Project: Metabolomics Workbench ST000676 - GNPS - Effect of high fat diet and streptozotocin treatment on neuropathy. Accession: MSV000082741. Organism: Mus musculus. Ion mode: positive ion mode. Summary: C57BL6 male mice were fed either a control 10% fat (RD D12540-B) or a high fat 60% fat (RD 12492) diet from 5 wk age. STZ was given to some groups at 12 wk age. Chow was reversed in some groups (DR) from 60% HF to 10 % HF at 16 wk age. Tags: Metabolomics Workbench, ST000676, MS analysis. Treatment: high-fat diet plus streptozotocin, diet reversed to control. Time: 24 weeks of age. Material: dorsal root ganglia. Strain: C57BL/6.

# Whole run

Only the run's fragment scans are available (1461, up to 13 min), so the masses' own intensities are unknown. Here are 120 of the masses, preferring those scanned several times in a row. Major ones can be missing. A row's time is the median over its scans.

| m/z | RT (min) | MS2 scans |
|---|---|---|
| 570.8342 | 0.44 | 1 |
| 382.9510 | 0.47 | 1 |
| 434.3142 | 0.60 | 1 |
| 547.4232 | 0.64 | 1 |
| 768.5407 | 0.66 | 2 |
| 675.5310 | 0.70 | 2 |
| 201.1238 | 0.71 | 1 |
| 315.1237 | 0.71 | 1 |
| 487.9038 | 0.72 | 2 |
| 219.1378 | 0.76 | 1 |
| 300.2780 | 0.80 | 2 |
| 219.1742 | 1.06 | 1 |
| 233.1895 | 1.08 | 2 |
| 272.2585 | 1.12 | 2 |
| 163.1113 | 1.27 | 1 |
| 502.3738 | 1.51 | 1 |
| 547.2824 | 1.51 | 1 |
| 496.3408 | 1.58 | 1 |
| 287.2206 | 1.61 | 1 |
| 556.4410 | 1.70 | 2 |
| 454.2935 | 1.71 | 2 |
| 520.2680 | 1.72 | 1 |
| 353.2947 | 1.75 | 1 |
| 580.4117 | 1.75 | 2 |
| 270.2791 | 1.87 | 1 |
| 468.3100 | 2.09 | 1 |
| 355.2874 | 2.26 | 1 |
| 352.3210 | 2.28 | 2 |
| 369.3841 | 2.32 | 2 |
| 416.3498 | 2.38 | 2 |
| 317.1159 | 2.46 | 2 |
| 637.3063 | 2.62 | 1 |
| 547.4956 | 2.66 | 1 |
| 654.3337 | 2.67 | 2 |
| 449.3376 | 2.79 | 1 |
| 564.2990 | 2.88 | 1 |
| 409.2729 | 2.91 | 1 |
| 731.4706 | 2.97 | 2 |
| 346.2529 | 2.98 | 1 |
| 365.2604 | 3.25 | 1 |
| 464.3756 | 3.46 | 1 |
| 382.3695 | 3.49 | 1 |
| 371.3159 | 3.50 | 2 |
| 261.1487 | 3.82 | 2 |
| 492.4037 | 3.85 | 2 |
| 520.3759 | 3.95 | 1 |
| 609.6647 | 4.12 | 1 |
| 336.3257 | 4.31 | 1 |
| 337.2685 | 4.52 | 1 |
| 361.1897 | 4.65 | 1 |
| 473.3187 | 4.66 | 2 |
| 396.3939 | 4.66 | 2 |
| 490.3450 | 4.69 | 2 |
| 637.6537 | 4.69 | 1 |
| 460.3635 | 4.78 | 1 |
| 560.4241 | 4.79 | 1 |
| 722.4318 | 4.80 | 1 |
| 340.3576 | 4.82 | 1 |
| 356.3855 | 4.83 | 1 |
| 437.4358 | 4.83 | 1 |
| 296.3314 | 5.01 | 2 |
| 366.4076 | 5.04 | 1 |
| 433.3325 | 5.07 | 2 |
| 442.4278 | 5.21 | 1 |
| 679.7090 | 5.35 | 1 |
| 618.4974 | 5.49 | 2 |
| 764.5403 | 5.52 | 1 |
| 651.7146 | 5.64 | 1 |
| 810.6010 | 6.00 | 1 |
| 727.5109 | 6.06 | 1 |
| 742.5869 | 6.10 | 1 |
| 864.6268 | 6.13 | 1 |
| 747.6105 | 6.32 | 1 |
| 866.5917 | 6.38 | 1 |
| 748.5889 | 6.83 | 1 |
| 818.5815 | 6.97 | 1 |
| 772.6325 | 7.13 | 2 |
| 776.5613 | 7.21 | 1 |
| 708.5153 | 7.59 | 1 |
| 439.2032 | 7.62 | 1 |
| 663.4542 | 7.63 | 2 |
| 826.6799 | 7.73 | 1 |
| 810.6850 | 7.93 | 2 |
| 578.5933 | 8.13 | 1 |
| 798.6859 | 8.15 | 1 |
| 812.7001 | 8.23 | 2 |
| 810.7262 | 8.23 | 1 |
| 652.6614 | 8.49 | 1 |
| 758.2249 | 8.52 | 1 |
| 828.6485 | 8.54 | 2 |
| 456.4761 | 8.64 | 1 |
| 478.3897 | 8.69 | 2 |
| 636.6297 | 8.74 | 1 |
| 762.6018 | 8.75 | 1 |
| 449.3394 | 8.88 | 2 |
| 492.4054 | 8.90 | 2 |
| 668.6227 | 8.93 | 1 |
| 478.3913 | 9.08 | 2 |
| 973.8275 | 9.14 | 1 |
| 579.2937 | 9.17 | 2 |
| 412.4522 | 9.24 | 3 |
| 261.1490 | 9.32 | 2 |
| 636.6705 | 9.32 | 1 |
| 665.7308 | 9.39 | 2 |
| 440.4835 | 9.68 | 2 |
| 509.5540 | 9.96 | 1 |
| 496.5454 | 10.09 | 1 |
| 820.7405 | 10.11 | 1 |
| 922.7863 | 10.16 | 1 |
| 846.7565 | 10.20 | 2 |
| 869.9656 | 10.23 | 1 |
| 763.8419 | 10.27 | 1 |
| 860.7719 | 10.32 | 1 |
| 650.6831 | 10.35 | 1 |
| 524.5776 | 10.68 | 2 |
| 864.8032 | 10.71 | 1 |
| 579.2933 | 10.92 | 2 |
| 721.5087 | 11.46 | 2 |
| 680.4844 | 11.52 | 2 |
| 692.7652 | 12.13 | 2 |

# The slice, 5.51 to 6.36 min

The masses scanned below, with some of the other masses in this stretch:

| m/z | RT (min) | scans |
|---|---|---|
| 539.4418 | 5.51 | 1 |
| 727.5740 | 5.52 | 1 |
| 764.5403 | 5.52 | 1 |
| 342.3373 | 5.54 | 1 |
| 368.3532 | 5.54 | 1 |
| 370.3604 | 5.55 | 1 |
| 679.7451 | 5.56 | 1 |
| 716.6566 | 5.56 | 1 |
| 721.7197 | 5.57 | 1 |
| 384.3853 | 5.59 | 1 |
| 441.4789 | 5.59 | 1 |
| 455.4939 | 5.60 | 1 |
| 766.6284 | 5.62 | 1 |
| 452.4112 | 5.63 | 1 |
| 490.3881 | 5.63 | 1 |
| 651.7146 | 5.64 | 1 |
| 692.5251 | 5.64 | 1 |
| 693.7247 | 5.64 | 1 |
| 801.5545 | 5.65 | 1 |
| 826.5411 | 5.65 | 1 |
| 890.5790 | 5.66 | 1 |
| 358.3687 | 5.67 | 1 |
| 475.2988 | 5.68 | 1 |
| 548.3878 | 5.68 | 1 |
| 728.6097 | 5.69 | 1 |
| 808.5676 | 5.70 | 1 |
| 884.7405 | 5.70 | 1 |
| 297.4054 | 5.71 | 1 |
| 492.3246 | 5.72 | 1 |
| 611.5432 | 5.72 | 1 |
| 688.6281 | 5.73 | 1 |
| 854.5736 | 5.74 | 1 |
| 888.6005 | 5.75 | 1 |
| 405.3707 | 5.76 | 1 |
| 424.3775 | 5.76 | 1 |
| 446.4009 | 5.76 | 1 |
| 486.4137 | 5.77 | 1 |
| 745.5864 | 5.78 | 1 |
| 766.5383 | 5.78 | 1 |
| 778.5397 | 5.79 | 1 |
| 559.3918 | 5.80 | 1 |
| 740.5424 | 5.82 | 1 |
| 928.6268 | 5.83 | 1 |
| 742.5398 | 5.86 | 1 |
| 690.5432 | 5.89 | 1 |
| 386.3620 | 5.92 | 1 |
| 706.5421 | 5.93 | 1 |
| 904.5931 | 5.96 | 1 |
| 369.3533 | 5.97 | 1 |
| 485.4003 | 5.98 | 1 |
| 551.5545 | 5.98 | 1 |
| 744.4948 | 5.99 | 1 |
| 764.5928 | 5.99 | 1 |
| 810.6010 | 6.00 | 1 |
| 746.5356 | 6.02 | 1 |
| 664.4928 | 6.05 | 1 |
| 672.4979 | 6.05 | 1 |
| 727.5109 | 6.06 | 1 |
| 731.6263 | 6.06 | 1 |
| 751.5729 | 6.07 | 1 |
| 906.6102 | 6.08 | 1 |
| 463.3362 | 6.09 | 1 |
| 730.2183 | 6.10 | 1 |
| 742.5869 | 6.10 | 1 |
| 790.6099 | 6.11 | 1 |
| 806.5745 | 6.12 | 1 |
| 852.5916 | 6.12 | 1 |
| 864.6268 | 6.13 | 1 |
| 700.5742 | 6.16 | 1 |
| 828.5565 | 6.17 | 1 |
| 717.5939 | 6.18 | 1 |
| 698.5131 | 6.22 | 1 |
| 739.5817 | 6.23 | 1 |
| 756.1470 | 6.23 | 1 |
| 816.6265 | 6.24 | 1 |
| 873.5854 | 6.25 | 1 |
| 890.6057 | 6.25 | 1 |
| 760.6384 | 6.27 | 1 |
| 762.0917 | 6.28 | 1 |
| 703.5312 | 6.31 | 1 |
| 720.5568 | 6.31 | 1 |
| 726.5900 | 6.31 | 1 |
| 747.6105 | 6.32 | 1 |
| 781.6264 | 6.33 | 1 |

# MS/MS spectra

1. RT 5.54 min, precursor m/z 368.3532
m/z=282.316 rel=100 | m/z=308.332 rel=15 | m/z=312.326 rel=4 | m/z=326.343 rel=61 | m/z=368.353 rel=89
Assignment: Ion formula C23H46NO2+; adduct and structure open.
Annotated peaks:
282.316 C19H40N+ (C4H6O2 lost)
308.332 C21H42N+ (C2H4O2 lost)
312.326 C20H42NO+ (C3H4O lost)
326.343 C21H44NO+ (C2H2O lost)
368.353 C23H46NO2+ (precursor)

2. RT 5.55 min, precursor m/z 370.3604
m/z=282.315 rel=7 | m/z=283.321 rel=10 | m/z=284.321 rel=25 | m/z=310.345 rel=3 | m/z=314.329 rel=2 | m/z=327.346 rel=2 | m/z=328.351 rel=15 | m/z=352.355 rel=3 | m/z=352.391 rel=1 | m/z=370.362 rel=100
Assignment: Tentative composition C23H46NO2+. What was isolated is the M+2 isotope of that ion.

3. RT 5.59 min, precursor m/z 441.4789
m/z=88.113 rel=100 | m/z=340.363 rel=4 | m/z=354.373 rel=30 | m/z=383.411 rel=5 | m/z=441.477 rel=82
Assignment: Formula candidates: C28H61N2O+ 0.55. Top candidate: [M+H]+ of C28H60N2O. Assuming C28H61N2O+: fragments: 354.373 C23H48NO+, 88.113 C5H14N+. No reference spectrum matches.

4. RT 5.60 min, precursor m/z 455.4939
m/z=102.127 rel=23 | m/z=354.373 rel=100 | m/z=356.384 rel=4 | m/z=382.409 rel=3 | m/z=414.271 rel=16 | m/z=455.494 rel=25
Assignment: Formula candidates: C29H63N2O+ 0.72. Top candidate: [M+H]+ of C29H62N2O. Assuming C29H63N2O+: fragments: 354.373 C23H48NO+, 102.127 C6H16N+. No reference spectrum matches.

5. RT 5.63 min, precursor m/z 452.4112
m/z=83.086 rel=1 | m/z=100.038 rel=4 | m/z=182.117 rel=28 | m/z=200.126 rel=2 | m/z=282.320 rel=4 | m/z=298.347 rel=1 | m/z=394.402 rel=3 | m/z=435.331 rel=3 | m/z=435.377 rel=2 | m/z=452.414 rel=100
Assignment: Formula candidates: C28H54NO3+ 0.69. Top candidate: [M+H]+ of C28H53NO3. Assuming C28H54NO3+: assigned product ions: 394.402 C26H52NO+, 298.347 C20H44N+, 182.117 C10H16NO2+, 100.038 C4H6NO2+, 83.086 C6H11+. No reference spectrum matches.

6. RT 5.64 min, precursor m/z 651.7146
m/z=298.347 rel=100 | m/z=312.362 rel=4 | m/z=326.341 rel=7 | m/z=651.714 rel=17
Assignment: Tentative composition C43H91N2O+.
Structure candidates for C43H90N2O [M+H]+, most likely first:
1,3-bis(didecylamino)propan-2-ol, CCCCCCCCCCN(CCCCCCCCCC)CC(O)CN(CCCCCCCCCC)CCCCCCCCCC (0.40)
not listed (0.60)
Annotated peaks:
298.347 C20H44N+
312.362 C21H46N+
326.341 C21H44NO+
651.714 C43H91N2O+ (precursor)

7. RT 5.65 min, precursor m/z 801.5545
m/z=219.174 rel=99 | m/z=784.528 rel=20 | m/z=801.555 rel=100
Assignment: [M+NH4]+ of C48H69N3O6; best candidate, uncertain: Irganox 3114, CC(C)(C)c1cc(Cn2c(=O)n(Cc3cc(C(C)(C)C)c(O)c(C(C)(C)C)c3)c(=O)n(Cc3cc(C(C)(C)C)c(O)c(C(C)(C)C)c3)c2=O)cc(C(C)(C)C)c1O. Likely class: Benzene and substituted derivatives.
Structure candidates for C48H69N3O6 [M+NH4]+, most likely first:
Irganox 3114, CC(C)(C)c1cc(Cn2c(=O)n(Cc3cc(C(C)(C)C)c(O)c(C(C)(C)C)c3)c(=O)n(Cc3cc(C(C)(C)C)c(O)c(C(C)(C)C)c3)c2=O)cc(C(C)(C)C)c1O (0.65)
not listed (0.35)
Annotated peaks:
219.174 C15H23O+
784.528 C48H70N3O6+ (NH3 lost)
801.555 C48H73N4O6+ (precursor)

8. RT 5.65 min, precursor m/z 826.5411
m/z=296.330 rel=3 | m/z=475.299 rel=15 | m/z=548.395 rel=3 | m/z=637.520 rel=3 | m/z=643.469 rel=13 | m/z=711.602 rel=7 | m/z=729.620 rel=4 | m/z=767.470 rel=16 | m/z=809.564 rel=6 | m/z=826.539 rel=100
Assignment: Ion formula C46H78NNaO8P+; adduct and structure open. Likely class: Glycerophospholipids.
Annotated peaks:
296.330 C20H42N+
475.299 C28H44O4P+
637.520 C42H69O4+
826.539 C46H78NNaO8P+ (precursor)

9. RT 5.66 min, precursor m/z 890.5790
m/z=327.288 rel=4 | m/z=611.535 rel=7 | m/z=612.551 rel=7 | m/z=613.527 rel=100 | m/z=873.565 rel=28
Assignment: Tentative composition C46H85NO13P+. Another ion of the same compound would help confirm this.
Annotated peaks:
612.551 C44H70N+

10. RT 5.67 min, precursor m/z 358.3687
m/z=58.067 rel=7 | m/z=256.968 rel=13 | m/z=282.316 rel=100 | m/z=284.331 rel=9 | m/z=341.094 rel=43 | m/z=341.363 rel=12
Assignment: Ion formula C22H48NO2+; adduct and structure open. Likely class: Organonitrogen compounds.
Annotated peaks:
282.316 C19H40N+ (C3H8O2 lost)
284.331 C19H42N+ (C3H6O2 lost)

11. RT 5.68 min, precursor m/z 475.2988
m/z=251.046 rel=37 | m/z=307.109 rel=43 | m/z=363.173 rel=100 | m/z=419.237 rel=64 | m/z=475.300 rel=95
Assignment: [M+H]+ of C28H43O4P; best candidate, uncertain: bis(2,4-ditert-butylphenyl) hydrogen phosphate, CC(C)(C)c1ccc(OP(=O)(O)Oc2ccc(C(C)(C)C)cc2C(C)(C)C)c(C(C)(C)C)c1. Likely class: Organic phosphoric acids and derivatives.
Structure candidates for C28H43O4P [M+H]+, most likely first:
bis(2,4-ditert-butylphenyl) hydrogen phosphate, CC(C)(C)c1ccc(OP(=O)(O)Oc2ccc(C(C)(C)C)cc2C(C)(C)C)c(C(C)(C)C)c1 (0.59)
not listed (0.41)
Annotated peaks:
251.046 C12H12O4P+
307.109 C16H20O4P+
363.173 C20H28O4P+
475.300 C28H44O4P+ (precursor)

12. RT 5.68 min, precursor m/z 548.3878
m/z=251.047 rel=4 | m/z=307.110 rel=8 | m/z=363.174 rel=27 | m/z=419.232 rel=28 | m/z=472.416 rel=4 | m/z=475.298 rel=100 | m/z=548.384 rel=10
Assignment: Formula candidates: C32H55NO4P+ 0.26. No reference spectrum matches.

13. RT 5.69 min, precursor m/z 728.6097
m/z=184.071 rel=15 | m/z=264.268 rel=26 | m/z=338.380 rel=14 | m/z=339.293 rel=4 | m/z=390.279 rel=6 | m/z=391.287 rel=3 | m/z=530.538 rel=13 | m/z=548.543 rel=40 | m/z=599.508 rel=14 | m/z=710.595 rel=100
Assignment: Precursor loses H2O to 710.595, C6H12O6 to 548.543. No formula scored well. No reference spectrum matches.

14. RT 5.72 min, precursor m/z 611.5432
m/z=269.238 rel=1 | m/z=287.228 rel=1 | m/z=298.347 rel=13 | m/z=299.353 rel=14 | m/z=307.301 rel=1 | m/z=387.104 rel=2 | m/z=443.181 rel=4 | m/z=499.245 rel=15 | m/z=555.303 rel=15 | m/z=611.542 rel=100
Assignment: No formula scored well. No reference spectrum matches.

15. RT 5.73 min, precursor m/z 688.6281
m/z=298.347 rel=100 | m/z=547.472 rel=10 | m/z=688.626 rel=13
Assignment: Tentative composition C44H82NO4+.
Annotated peaks:
298.347 C20H44N+
547.472 C35H63O4+
688.626 C44H82NO4+ (precursor)

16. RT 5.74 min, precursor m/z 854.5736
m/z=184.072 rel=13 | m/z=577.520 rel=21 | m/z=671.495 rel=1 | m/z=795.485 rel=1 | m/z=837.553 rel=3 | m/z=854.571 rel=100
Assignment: Tentative composition C43H85NO13P+.
Annotated peaks:
184.072 C5H15NO4P+
577.520 C37H69O4+
854.571 C43H85NO13P+ (precursor)

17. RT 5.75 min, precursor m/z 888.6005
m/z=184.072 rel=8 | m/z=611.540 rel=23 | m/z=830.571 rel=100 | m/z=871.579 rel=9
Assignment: Tentative composition C47H87NO12P+. This scan alone may not settle the call.

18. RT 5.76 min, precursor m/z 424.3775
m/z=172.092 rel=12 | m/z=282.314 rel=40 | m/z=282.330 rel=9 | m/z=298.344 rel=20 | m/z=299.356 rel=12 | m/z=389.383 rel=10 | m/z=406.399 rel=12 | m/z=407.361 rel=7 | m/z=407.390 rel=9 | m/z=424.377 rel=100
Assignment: Tentative composition C26H50NO3+. This scan alone may not settle the call.

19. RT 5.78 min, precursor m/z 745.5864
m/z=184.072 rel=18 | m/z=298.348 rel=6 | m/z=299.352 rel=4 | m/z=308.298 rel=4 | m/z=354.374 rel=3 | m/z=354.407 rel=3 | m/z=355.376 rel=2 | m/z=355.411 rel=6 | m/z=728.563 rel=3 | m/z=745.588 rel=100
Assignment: Tentative composition C41H82N2O7P+.
Annotated peaks:
184.072 C5H15NO4P+
298.348 C20H44N+
354.374 C23H48NO+
745.588 C41H82N2O7P+ (precursor)

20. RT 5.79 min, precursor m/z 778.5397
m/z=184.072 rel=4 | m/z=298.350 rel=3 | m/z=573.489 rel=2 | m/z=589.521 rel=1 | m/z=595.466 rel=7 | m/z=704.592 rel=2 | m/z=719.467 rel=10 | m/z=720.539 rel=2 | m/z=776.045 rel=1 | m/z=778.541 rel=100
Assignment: Probably PC 36:6, C44H76NO8P, as [M+H]+.
Annotated peaks:
184.072 C5H15NO4P+
573.489 C37H65O4+
719.467 C41H68O8P+ (C3H9N lost)
778.541 C44H77NO8P+ (precursor)

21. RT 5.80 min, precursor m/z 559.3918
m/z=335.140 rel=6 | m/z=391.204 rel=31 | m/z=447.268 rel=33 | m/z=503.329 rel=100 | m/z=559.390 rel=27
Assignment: Ion C34H56O4P+, likely [M+H]+ of C34H55O4P; structure open.
Annotated peaks:
335.140 C18H24O4P+
391.204 C22H32O4P+
447.268 C26H40O4P+
503.329 C30H48O4P+ (C4H8 lost)
559.390 C34H56O4P+ (precursor)

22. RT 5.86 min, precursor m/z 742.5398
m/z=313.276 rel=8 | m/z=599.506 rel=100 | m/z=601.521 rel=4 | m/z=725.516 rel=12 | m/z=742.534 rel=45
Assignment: [M+NH4]+ of C41H73O8P; a weak lead is CCCCCC=CCC=CCC=CCC=CCCCC(=O)OC(COC(=O)CCCCCCCCCCCCCCC)COP(=O)(O)OCC or something close to it. Likely class: Glycerophospholipids.
Annotated peaks:
599.506 C39H67O4+
601.521 C39H69O4+
742.534 C41H77NO8P+ (precursor)

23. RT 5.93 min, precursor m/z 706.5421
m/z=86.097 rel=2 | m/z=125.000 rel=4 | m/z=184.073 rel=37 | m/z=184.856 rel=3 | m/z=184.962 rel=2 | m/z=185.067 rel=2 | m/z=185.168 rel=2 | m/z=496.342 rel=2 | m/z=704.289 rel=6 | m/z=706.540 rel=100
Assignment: [M+H]+ of PC 30:0, C38H76NO8P (rule-based lipid annotation).
Annotated peaks:
86.097 C5H12N+
125.000 C2H6O4P+
184.073 C5H15NO4P+
496.342 C24H51NO7P+
706.540 C38H77NO8P+ (precursor)

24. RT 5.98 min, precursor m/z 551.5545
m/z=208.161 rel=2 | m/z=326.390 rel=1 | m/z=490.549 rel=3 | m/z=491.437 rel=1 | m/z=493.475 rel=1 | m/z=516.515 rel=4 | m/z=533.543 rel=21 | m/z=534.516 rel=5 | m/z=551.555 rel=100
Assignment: Precursor loses H2O to 533.543, H2O + NH3 to 516.515. No formula scored well. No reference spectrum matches.

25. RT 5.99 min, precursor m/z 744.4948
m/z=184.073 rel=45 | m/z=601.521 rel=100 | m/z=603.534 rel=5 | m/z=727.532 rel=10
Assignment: Appears at about the same time as scan 23, and the two masses fit one molecule, C38H76NO8P, as [M+H]+ there and [M+K]+ here. Going by this scan only: Formula candidates: C41H72NNaO7P+ 0.46. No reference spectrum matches.

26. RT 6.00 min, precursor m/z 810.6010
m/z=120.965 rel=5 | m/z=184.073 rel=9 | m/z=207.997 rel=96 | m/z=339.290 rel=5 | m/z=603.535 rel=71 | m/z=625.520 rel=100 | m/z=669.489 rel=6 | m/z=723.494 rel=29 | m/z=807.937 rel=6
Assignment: Tentative composition C46H85NO8P+. This scan alone may not settle the call.
Annotated peaks:
184.073 C5H15NO4P+
339.290 C21H39O3+
603.535 C39H71O4+
723.494 C41H72O8P+ (C5H13N lost)

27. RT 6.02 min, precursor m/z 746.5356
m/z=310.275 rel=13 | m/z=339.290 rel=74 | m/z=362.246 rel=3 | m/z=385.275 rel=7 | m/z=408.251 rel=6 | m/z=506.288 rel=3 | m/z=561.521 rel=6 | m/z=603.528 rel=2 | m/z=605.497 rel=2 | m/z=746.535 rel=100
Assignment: Tentatively the lipid PS O-34:2 (C40H76NO9P, [M+H]+).
Annotated peaks:
310.275 C19H36NO2+
339.290 C21H39O3+
385.275 C25H37O3+
561.521 C37H69O3+
746.535 C40H77NO9P+ (precursor)

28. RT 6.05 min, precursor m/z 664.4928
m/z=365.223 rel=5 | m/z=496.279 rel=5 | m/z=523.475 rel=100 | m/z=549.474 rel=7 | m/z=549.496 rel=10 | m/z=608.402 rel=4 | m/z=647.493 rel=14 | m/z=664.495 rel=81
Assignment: [M+H]+ of PE 30:0, C35H70NO8P (rule-based lipid annotation).
Annotated peaks:
365.223 C21H34O3P+
664.495 C35H71NO8P+ (precursor)

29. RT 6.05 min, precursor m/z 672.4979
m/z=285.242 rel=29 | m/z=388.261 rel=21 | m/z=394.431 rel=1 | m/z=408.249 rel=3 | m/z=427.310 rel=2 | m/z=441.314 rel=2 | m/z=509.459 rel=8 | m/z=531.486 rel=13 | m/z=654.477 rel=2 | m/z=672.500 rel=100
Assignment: Tentatively the lipid PE O-32:3 (C37H70NO7P, [M+H]+).
Annotated peaks:
285.242 C17H33O3+
388.261 C20H39NO4P+
408.249 C19H39NO6P+
441.314 C25H46O4P+
672.500 C37H71NO7P+ (precursor)

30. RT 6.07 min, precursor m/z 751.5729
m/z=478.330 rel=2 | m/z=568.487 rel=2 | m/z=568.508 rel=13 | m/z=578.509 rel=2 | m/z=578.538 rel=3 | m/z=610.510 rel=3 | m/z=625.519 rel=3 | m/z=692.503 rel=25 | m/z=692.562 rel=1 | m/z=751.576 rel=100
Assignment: Ion formula C41H81N2NaO6P+; adduct and structure open.

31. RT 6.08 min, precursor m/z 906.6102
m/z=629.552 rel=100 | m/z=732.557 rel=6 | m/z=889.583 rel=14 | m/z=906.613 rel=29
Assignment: Ion formula C47H89NO13P+; adduct and structure open. Likely class: Glycerophospholipids.
Annotated peaks:
889.583 C47H86O13P+ (NH3 lost)
906.613 C47H89NO13P+ (precursor)

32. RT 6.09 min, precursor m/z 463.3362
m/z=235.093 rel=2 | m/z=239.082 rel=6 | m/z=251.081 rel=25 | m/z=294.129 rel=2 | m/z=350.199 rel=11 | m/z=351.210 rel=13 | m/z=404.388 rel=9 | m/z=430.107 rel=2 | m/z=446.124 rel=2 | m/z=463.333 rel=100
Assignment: Ion C30H43N2O2+, likely [M+H]+ of C30H42N2O2; structure open. This scan alone may not settle the call.
Structure candidates for C30H42N2O2 [M+H]+, most likely first:
1,4-bis(octylamino)anthracene-9,10-dione, CCCCCCCCNc1ccc(NCCCCCCCC)c2c1C(=O)c1ccccc1C2=O (0.16)
1,4-bis(2-ethylhexylamino)anthracene-9,10-dione, CCCCC(CC)CNc1ccc(NCC(CC)CCCC)c2c1C(=O)c1ccccc1C2=O (0.16)
not listed (0.68)
Annotated peaks:
239.082 C14H11N2O2+
251.081 C15H11N2O2+
350.199 C22H26N2O2+•
463.333 C30H43N2O2+ (precursor)

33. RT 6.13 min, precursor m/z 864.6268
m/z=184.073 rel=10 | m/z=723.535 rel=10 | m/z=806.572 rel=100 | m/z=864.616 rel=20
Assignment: Tentative composition C46H88NO13+. What was isolated is the M+2 isotope of that ion.

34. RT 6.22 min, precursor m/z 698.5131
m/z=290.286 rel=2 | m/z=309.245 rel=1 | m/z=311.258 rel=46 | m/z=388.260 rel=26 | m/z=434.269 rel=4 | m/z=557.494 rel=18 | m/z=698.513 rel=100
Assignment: Tentatively the lipid PE O-34:4 (C39H72NO7P, [M+H]+).
Annotated peaks:
311.258 C19H35O3+
388.260 C20H39NO4P+
434.269 C21H41NO6P+
557.494 C37H65O3+
698.513 C39H73NO7P+ (precursor)

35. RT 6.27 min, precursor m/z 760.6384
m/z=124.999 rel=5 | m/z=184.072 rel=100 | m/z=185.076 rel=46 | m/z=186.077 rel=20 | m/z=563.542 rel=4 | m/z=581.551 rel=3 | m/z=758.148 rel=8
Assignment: [M+H]+ of SM 38:1;O2, C43H87N2O6P. What was isolated is the M+1 isotope of that ion.

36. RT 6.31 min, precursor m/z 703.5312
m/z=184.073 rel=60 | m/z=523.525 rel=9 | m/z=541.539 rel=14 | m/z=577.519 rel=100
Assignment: Formula candidates: C38H75N2O7S+ 0.19. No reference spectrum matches.

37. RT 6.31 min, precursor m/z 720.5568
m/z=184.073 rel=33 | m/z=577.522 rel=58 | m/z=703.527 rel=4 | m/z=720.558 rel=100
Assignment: Lipid: PC 31:0 (C39H78NO8P, [M+H]+).
Annotated peaks:
184.073 C5H15NO4P+
577.522 C37H69O4+
703.527 C39H76O8P+ (NH3 lost)
720.558 C39H79NO8P+ (precursor)

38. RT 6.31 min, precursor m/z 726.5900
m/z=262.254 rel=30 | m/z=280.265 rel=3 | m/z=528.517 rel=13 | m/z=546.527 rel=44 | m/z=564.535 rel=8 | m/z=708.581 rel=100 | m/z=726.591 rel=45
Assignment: Ion formula C42H80NO8+; adduct and structure open.

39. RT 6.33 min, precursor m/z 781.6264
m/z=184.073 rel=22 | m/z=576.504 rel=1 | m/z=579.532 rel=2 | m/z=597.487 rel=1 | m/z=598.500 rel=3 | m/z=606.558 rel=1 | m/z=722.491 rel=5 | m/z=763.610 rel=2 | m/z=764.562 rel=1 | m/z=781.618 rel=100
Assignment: Probably SM 40:4;O2, C45H85N2O6P, as [M+H]+.
Annotated peaks:
184.073 C5H15NO4P+
763.610 C45H84N2O5P+ (H2O lost)
781.618 C45H86N2O6P+ (precursor)

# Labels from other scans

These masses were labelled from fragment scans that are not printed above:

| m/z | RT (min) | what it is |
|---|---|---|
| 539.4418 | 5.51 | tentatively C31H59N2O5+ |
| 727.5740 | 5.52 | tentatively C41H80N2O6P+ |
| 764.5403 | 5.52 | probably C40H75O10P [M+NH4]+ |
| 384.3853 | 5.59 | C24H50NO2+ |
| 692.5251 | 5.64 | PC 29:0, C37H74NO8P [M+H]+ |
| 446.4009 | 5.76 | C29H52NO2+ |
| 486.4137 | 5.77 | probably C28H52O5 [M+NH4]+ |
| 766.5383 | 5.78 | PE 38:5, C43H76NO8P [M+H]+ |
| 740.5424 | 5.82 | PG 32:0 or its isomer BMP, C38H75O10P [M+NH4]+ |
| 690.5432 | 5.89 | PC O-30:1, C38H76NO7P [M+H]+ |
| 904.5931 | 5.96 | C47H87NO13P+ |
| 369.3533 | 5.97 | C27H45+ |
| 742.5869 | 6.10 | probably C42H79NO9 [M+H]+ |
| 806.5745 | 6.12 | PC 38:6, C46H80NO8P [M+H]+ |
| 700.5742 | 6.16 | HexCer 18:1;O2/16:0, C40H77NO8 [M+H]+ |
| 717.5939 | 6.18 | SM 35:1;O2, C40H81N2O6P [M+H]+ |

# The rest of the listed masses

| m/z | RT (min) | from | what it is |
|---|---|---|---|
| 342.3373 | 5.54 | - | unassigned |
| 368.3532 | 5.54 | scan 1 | C23H46NO2+ |
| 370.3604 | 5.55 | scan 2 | perhaps an isotope peak of C23H46NO2+ |
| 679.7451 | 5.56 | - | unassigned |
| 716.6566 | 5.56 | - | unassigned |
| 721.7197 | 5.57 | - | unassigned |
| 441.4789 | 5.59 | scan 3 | unassigned |
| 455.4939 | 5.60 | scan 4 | unassigned |
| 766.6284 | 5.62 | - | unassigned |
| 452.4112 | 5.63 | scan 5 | unassigned |
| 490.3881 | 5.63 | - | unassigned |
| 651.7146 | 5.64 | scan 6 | tentatively C43H91N2O+ |
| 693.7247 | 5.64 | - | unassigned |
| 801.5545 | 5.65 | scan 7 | tentatively Irganox 3114, C48H69N3O6 [M+NH4]+, usually a lab contaminant |
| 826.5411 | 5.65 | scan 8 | C46H78NNaO8P+ |
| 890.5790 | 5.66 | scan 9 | tentatively C46H85NO13P+ |
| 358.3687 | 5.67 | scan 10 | C22H48NO2+ |
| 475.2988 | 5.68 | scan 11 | tentatively bis(2,4-ditert-butylphenyl) hydrogen phosphate, C28H43O4P [M+H]+, usually a lab contaminant |
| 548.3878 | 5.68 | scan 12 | unassigned |
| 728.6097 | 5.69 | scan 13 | unassigned |
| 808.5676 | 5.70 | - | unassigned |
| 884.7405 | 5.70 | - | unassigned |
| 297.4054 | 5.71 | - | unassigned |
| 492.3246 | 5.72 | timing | probably [M+NH4]+ of the molecule that gives 475.2988 (C28H43O4P), usually a lab contaminant |
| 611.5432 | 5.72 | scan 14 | unassigned |
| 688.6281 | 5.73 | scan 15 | tentatively C44H82NO4+ |
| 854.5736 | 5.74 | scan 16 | tentatively C43H85NO13P+ |
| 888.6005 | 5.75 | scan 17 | tentatively C47H87NO12P+ |
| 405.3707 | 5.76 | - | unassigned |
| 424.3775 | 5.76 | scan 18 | tentatively C26H50NO3+ |
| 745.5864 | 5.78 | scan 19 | tentatively C41H82N2O7P+ |
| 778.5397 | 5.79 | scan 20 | likely PC 36:6, C44H76NO8P [M+H]+ |
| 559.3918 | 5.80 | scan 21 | probably C34H55O4P [M+H]+ |
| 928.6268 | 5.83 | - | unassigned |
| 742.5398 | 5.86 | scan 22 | tentatively CCCCCC=CCC=CCC=CCC=CCCCC(=O)OC(COC(=O)CCCCCCCCCCCCCCC)COP(=O)(O)OCC or an isomer, C41H73O8P [M+NH4]+ |
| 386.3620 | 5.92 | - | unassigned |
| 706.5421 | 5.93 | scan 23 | PC 30:0, C38H76NO8P [M+H]+ |
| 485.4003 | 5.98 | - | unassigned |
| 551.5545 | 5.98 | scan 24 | unassigned |
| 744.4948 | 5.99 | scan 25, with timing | probably [M+K]+ of the molecule that gives 706.5421 (PC 30:0) |
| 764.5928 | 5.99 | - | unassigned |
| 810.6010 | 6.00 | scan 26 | tentatively C46H85NO8P+ |
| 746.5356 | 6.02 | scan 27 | tentatively PS O-34:2, C40H76NO9P [M+H]+ |
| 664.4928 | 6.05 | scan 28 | PE 30:0, C35H70NO8P [M+H]+ |
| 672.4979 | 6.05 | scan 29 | tentatively PE O-32:3, C37H70NO7P [M+H]+ |
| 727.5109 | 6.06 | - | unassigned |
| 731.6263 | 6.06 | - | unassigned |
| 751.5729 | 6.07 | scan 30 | probably C41H81N2NaO6P+ |
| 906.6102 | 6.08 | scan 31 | C47H89NO13P+ |
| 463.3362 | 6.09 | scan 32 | probably C30H42N2O2 [M+H]+ |
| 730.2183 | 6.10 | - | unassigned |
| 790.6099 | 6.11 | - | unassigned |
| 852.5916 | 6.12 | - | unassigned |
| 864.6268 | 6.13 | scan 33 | perhaps an isotope peak of C46H88NO13+ |
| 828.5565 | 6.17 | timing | probably [M+Na]+ of the molecule that gives 806.5745 (PC 38:6) |
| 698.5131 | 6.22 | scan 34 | tentatively PE O-34:4, C39H72NO7P [M+H]+ |
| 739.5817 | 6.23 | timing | probably [M+Na]+ of the molecule that gives 717.5939 (SM 35:1;O2) |
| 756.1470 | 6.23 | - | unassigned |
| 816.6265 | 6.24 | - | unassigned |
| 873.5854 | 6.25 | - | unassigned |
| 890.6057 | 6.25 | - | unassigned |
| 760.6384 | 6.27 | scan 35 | perhaps an isotope peak of C43H88N2O6P+ |
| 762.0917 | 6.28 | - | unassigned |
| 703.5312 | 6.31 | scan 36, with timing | probably [M+H-NH3]+ of the molecule that gives 720.5568 (PC 31:0) |
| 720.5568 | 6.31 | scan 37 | PC 31:0, C39H78NO8P [M+H]+ |
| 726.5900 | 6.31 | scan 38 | probably C42H80NO8+ |
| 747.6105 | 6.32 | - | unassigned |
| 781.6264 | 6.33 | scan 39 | likely SM 40:4;O2, C45H85N2O6P [M+H]+ |

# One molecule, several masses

- At 5.68 min, 2 masses probably come from one molecule, tentatively bis(2,4-ditert-butylphenyl) hydrogen phosphate (C28H43O4P), usually a lab contaminant: 475.2988 [M+H]+ and 492.3246 [M+NH4]+.
- At 5.93 min, 2 masses probably come from one molecule, PC 30:0 (C38H76NO8P): 706.5421 [M+H]+ and 744.4948 [M+K]+.
- At 6.12 min, 2 masses probably come from one molecule, PC 38:6 (C46H80NO8P): 806.5745 [M+H]+ and 828.5565 [M+Na]+.
- At 6.18 min, 2 masses probably come from one molecule, SM 35:1;O2 (C40H81N2O6P): 717.5939 [M+H]+ and 739.5817 [M+Na]+.
- At 6.31 min, 2 masses probably come from one molecule, PC 31:0 (C39H78NO8P): 720.5568 [M+H]+ and 703.5312 [M+H-NH3]+.